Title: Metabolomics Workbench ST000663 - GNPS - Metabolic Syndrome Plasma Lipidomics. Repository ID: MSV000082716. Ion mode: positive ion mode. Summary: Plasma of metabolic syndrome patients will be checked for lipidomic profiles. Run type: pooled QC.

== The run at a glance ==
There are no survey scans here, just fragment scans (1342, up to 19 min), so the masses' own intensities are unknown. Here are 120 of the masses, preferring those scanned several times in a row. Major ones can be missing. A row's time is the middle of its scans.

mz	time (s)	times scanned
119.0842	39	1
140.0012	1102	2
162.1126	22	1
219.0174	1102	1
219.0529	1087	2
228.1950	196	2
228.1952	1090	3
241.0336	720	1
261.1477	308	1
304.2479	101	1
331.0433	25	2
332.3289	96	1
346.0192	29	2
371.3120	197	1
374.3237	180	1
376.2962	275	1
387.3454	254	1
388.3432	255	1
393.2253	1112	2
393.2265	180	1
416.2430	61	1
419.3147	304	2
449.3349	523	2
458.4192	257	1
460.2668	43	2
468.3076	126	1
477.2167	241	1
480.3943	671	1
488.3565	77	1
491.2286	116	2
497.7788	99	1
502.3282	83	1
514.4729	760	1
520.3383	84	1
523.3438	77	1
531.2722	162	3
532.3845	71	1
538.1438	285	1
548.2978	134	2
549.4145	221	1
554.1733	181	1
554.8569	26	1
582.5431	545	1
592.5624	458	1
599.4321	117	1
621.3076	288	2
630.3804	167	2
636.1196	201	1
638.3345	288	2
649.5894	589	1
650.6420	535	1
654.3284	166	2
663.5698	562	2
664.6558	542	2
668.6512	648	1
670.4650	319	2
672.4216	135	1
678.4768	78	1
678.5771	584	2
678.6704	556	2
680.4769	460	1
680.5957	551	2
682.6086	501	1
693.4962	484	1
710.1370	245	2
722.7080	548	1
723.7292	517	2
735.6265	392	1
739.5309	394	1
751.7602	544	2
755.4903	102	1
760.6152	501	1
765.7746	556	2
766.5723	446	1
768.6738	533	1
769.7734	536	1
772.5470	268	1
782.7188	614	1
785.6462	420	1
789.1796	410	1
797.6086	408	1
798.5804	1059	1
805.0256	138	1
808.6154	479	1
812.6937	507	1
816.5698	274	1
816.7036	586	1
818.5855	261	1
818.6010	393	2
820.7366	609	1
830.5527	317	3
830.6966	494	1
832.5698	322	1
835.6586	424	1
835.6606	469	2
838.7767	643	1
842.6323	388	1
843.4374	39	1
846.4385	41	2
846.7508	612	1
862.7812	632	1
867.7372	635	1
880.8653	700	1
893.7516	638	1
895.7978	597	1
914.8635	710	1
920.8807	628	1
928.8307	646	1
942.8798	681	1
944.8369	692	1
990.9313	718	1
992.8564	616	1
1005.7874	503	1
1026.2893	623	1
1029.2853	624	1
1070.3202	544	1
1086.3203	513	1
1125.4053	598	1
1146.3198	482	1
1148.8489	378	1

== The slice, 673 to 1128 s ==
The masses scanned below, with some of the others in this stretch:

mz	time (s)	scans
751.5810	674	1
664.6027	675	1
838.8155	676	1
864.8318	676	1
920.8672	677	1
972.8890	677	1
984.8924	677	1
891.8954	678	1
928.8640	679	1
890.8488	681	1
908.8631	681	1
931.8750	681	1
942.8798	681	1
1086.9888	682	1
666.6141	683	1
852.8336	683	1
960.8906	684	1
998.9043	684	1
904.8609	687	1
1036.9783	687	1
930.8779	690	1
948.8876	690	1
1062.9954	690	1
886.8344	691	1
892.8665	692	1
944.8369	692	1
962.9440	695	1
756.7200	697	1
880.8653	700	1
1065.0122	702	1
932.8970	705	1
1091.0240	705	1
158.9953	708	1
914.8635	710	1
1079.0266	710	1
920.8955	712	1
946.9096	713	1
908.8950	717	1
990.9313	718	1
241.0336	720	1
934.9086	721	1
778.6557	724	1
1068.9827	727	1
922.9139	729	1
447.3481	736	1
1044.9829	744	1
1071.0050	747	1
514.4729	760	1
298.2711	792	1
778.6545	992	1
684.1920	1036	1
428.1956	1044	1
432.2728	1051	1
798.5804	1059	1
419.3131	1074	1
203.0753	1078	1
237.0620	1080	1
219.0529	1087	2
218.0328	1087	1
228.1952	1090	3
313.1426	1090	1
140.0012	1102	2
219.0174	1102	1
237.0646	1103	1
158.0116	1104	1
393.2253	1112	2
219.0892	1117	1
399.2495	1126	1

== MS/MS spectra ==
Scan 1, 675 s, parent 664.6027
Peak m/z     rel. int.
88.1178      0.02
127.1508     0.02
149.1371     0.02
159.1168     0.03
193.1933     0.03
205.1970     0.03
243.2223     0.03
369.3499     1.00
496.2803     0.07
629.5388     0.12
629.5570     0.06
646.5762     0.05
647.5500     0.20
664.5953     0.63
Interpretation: cholesteryl ester; CE 18:3; C45H74O2; [M+NH4]+. The chain is known only by its carbons and double bonds.
Peaks:
369.3499 C27H45+

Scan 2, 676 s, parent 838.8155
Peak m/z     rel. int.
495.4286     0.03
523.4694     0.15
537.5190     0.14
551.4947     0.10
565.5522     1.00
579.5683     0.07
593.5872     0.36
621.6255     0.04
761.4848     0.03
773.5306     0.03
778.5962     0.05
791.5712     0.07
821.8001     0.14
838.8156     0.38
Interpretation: Tentative composition C53H108NO5+.
Peaks:
565.5522 C37H73O3+
579.5683 C38H75O3+
593.5872 C39H77O3+
821.8001 C53H105O5+
838.8156 precursor

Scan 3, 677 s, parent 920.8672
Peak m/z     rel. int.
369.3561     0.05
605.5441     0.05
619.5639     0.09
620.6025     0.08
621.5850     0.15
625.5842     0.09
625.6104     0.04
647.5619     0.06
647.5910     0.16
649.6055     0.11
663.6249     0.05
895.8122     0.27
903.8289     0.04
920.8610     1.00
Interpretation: Composition C58H114NO6+; not identified further. A better scan would help confirm this.

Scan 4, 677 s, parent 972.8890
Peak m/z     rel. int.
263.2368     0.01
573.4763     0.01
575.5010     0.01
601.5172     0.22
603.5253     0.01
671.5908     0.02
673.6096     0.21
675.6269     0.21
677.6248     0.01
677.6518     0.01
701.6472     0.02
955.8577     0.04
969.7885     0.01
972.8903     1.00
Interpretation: triacylglycerol; TG 59:3; C62H114O6; [M+NH4]+.
Peaks:
575.5010 C37H67O4+
601.5172 C39H69O4+
673.6096 C44H81O4+
675.6269 C44H83O4+
701.6472 C46H85O4+
972.8903 precursor

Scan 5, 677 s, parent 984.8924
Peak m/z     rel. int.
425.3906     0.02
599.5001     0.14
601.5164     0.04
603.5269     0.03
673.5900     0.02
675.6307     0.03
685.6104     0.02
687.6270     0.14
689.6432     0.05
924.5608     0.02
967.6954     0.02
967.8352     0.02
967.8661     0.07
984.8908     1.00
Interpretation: triacylglycerol; TG 60:4; C63H114O6; [M+NH4]+. Sum composition; the individual chains are not resolved.
Peaks:
599.5001 C39H67O4+
601.5164 C39H69O4+
603.5269 C38H69NO4+•
675.6307 C44H83O4+
685.6104 C45H81O4+
687.6270 C45H83O4+
689.6432 C45H85O4+
967.8661 C63H115O6+
984.8908 precursor

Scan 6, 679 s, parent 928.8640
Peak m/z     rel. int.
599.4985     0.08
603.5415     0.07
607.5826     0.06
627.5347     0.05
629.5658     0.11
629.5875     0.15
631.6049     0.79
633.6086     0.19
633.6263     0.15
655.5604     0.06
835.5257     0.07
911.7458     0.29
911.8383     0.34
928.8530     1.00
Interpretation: Tentative composition C60H114NO5+.
Peaks:
629.5875 C42H77O3+
631.6049 C42H79O3+
911.8383 C60H111O5+

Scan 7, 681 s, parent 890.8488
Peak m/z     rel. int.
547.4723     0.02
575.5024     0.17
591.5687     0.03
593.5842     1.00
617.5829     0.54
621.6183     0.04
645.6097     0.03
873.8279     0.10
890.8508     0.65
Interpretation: Tentative composition C57H112NO5+.
Peaks:
593.5842 C39H77O3+
873.8279 C57H109O5+
890.8508 precursor

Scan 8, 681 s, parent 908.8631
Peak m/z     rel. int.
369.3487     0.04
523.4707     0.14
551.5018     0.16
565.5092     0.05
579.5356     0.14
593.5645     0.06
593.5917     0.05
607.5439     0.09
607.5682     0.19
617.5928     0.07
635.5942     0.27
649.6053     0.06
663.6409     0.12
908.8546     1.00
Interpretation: Level 4: C57H114NO6+.
Peaks:
523.4707 C33H63O4+
551.5018 C35H67O4+
579.5356 C37H71O4+
607.5682 C39H75O4+
635.5942 C41H79O4+
908.8546 precursor

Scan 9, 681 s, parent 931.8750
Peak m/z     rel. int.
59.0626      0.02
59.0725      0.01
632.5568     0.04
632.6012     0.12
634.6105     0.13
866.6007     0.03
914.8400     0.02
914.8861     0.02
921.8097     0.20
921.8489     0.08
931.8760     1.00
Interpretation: Composition C59H115N2O5+; not identified further. This ion alone may not settle the call.

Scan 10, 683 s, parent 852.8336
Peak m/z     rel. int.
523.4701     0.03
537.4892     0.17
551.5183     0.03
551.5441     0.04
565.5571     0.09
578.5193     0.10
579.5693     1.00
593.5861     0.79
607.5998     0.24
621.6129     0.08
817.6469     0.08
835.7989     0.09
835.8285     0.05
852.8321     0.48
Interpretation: Tentative composition C54H110NO5+. (p = 0.58).
Peaks:
565.5571 C37H73O3+
579.5693 C38H75O3+
593.5861 C39H77O3+
607.5998 C40H79O3+
852.8321 precursor

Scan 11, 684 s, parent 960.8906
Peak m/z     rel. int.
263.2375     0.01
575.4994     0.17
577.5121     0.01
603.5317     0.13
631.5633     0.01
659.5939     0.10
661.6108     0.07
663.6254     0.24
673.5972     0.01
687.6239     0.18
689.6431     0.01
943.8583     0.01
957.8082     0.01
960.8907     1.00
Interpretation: [M+NH4]+ of TG 58:2, C61H114O6 (rule-based lipid annotation).
Peaks:
603.5317 C39H71O4+
659.5939 C43H79O4+
661.6108 C43H81O4+
663.6254 C43H83O4+
689.6431 C45H85O4+
960.8907 precursor

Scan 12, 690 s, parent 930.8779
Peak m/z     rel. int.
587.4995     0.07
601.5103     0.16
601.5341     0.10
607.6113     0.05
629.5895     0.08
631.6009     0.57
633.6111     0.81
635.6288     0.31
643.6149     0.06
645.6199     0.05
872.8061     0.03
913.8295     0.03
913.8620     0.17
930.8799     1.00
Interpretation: Tentative composition C60H116NO5+. This ion alone may not settle the call.

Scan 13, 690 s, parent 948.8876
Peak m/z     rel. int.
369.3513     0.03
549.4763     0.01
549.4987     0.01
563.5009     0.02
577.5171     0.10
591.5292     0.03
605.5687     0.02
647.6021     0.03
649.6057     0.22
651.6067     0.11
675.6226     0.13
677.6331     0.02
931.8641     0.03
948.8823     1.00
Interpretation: Losses from the precursor: NH3 to 931.8641. No confident formula. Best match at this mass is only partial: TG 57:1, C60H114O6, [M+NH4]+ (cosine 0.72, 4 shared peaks).

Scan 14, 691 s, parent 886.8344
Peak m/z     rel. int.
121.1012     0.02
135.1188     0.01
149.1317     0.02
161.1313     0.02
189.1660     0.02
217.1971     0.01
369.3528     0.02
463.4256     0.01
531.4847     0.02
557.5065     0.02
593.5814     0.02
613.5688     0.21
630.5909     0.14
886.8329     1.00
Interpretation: Low-mass fragments fit 121.1012 C9H13+. No confident formula. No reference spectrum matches.

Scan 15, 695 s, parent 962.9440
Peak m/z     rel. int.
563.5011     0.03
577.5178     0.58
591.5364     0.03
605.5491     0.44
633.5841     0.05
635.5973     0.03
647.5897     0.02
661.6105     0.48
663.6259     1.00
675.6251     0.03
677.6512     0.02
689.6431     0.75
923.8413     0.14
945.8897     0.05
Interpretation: Tentative composition C62H124NO5+.

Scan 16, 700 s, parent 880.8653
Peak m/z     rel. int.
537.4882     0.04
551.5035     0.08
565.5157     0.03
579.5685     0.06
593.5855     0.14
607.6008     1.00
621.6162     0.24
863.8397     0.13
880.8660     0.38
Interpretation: Ion C56H114NO5+, likely [M+NH4]+ of C56H110O5; structure open. (p = 0.79). Class: Glycerolipids.
Peaks:
579.5685 C38H75O3+
593.5855 C39H77O3+
607.6008 C40H79O3+
621.6162 C41H81O3+
863.8397 C56H111O5+
880.8660 precursor

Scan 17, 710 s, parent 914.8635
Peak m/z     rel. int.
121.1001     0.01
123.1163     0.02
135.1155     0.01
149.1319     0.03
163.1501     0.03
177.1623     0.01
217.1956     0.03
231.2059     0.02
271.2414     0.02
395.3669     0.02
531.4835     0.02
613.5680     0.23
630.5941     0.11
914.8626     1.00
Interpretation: Tentative composition C63H112NO2+. (p = 0.66).
Peaks:
123.1163 C9H15+
149.1319 C11H17+
217.1956 C16H25+
271.2414 C20H31+
395.3669 C29H47+
613.5680 C45H73+
630.5941 C45H76N+
914.8626 precursor

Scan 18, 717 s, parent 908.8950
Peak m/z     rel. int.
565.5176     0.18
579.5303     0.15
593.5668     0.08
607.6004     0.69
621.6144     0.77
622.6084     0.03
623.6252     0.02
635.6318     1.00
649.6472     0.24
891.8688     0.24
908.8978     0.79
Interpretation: Ion C58H118NO5+, likely [M+NH4]+ of C58H114O5; structure open. (p = 0.89). Class: Glycerolipids.
Peaks:
607.6004 C40H79O3+
635.6318 C42H83O3+
649.6472 C43H85O3+
891.8688 C58H115O5+
908.8978 precursor

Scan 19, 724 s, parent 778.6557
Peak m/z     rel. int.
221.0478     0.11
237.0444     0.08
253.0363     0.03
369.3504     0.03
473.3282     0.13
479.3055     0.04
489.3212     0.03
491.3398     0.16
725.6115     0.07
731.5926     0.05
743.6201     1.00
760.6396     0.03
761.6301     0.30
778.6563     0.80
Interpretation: Losses from the precursor: NH3 to 761.6301, H2O + NH3 to 743.6201. No confident formula. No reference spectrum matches.

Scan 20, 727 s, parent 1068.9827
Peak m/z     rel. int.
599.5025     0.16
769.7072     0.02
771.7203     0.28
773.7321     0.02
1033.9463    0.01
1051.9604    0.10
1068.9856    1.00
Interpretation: Ion C69H130NO6+, likely [M+NH4]+ of C69H126O6; structure open. (p = 0.85). Class: Glycerolipids.
Peaks:
599.5025 C39H67O4+
769.7072 C51H93O4+
771.7203 C51H95O4+
1051.9604 C69H127O6+
1068.9856 precursor

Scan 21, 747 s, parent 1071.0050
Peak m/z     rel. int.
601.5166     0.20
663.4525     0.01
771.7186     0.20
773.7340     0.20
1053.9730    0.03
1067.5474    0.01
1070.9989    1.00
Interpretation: Ion C69H132NO6+, likely [M+NH4]+ of C69H128O6; structure open. (p = 0.90). Class: Glycerolipids.
Peaks:
601.5166 C39H69O4+
771.7186 C51H95O4+
773.7340 C51H97O4+
1053.9730 C69H129O6+
1070.9989 precursor

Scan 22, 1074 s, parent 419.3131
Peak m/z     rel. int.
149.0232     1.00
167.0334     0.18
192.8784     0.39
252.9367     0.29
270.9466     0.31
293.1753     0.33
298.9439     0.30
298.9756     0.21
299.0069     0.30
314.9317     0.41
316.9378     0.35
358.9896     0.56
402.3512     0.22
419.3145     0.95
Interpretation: Tentative composition C26H43O4+.

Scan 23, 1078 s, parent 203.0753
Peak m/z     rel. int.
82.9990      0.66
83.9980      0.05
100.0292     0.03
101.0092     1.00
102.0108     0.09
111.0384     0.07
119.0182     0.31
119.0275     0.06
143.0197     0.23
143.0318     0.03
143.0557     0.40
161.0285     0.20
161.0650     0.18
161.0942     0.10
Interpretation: Losses from the precursor: C2H2O to 161.0650, C3H6 to 161.0285, C2H4O2 to 143.0557. No confident formula. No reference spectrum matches.

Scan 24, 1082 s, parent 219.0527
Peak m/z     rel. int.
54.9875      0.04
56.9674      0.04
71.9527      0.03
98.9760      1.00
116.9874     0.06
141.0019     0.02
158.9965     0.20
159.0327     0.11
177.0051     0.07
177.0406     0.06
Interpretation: Reads as metal adduct ion. (p = 0.60)

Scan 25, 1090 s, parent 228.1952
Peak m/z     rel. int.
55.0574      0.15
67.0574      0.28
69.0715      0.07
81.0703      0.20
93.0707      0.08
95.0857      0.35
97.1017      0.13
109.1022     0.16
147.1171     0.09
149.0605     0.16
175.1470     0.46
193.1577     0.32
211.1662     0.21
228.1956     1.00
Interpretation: Composition C13H26NO2+; not identified further. (p = 1.00). Class: Fatty Acyls.
Peaks:
81.0703 C6H9+
93.0707 C7H9+
95.0857 C7H11+
97.1017 C7H13+
109.1022 C8H13+
147.1171 C11H15+
193.1577 C13H21O+
228.1956 precursor

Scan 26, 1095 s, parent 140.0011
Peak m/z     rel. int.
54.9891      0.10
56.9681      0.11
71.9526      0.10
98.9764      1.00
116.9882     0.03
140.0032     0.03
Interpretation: Reads as inorganic or metal-containing ion. (p = 0.80)

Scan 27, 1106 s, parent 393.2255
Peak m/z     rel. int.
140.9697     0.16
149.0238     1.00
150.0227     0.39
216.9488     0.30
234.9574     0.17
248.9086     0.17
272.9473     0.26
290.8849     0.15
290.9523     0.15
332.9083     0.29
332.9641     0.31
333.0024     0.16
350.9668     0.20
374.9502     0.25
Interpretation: Tentative composition C22H33O6+. Some main peaks are unassigned, so the spectrum may be mixed.

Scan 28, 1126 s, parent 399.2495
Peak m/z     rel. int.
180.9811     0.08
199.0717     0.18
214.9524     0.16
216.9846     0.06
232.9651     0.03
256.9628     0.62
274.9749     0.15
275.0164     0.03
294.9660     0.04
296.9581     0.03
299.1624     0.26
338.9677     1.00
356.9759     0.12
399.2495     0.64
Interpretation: Tentative composition C18H40O7P+. A better scan would help confirm this. Some main peaks are unassigned, so the spectrum may be mixed.

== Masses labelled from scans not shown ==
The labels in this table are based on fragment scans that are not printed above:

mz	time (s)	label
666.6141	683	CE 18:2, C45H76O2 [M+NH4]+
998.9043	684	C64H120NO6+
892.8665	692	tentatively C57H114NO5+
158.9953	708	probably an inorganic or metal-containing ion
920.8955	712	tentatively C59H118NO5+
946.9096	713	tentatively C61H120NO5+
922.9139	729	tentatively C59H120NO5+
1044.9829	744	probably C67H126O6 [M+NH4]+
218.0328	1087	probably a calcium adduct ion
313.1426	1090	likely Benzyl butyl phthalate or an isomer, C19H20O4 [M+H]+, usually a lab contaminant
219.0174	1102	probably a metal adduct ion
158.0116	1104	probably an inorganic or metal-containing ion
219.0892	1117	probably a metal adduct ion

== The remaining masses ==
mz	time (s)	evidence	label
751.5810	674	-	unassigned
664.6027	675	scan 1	CE 18:3, C45H74O2 [M+NH4]+
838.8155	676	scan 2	tentatively C53H108NO5+
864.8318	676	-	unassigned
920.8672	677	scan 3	probably C58H114NO6+
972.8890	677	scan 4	TG 59:3, C62H114O6 [M+NH4]+
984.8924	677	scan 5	TG 60:4, C63H114O6 [M+NH4]+
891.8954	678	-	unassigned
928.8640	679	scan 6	tentatively C60H114NO5+
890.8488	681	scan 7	tentatively C57H112NO5+
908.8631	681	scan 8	C57H114NO6+
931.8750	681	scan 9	probably C59H115N2O5+
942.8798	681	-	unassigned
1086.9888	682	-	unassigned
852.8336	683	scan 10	tentatively C54H110NO5+
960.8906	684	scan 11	TG 58:2, C61H114O6 [M+NH4]+
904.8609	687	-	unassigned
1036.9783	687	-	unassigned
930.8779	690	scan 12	tentatively C60H116NO5+
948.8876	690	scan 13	unassigned
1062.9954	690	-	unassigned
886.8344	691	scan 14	unassigned
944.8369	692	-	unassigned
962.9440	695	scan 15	tentatively C62H124NO5+
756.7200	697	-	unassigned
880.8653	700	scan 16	probably C56H110O5 [M+NH4]+
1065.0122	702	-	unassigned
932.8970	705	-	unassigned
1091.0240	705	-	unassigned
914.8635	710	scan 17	tentatively C63H112NO2+
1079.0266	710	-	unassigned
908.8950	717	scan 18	probably C58H114O5 [M+NH4]+
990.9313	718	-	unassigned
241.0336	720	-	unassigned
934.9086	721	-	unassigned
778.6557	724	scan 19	unassigned
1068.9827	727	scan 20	probably C69H126O6 [M+NH4]+
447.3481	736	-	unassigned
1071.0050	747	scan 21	probably C69H128O6 [M+NH4]+
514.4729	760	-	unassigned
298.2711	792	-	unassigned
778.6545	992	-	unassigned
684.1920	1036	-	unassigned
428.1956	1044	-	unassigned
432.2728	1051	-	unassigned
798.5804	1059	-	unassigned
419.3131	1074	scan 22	tentatively C26H43O4+
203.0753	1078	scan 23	unassigned
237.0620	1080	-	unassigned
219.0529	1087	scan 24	probably a metal adduct ion
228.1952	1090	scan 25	C13H26NO2+
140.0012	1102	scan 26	probably an inorganic or metal-containing ion
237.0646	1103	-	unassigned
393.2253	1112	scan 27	tentatively C22H33O6+ (the spectrum may be mixed)
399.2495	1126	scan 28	tentatively C18H40O7P+ (the spectrum may be mixed)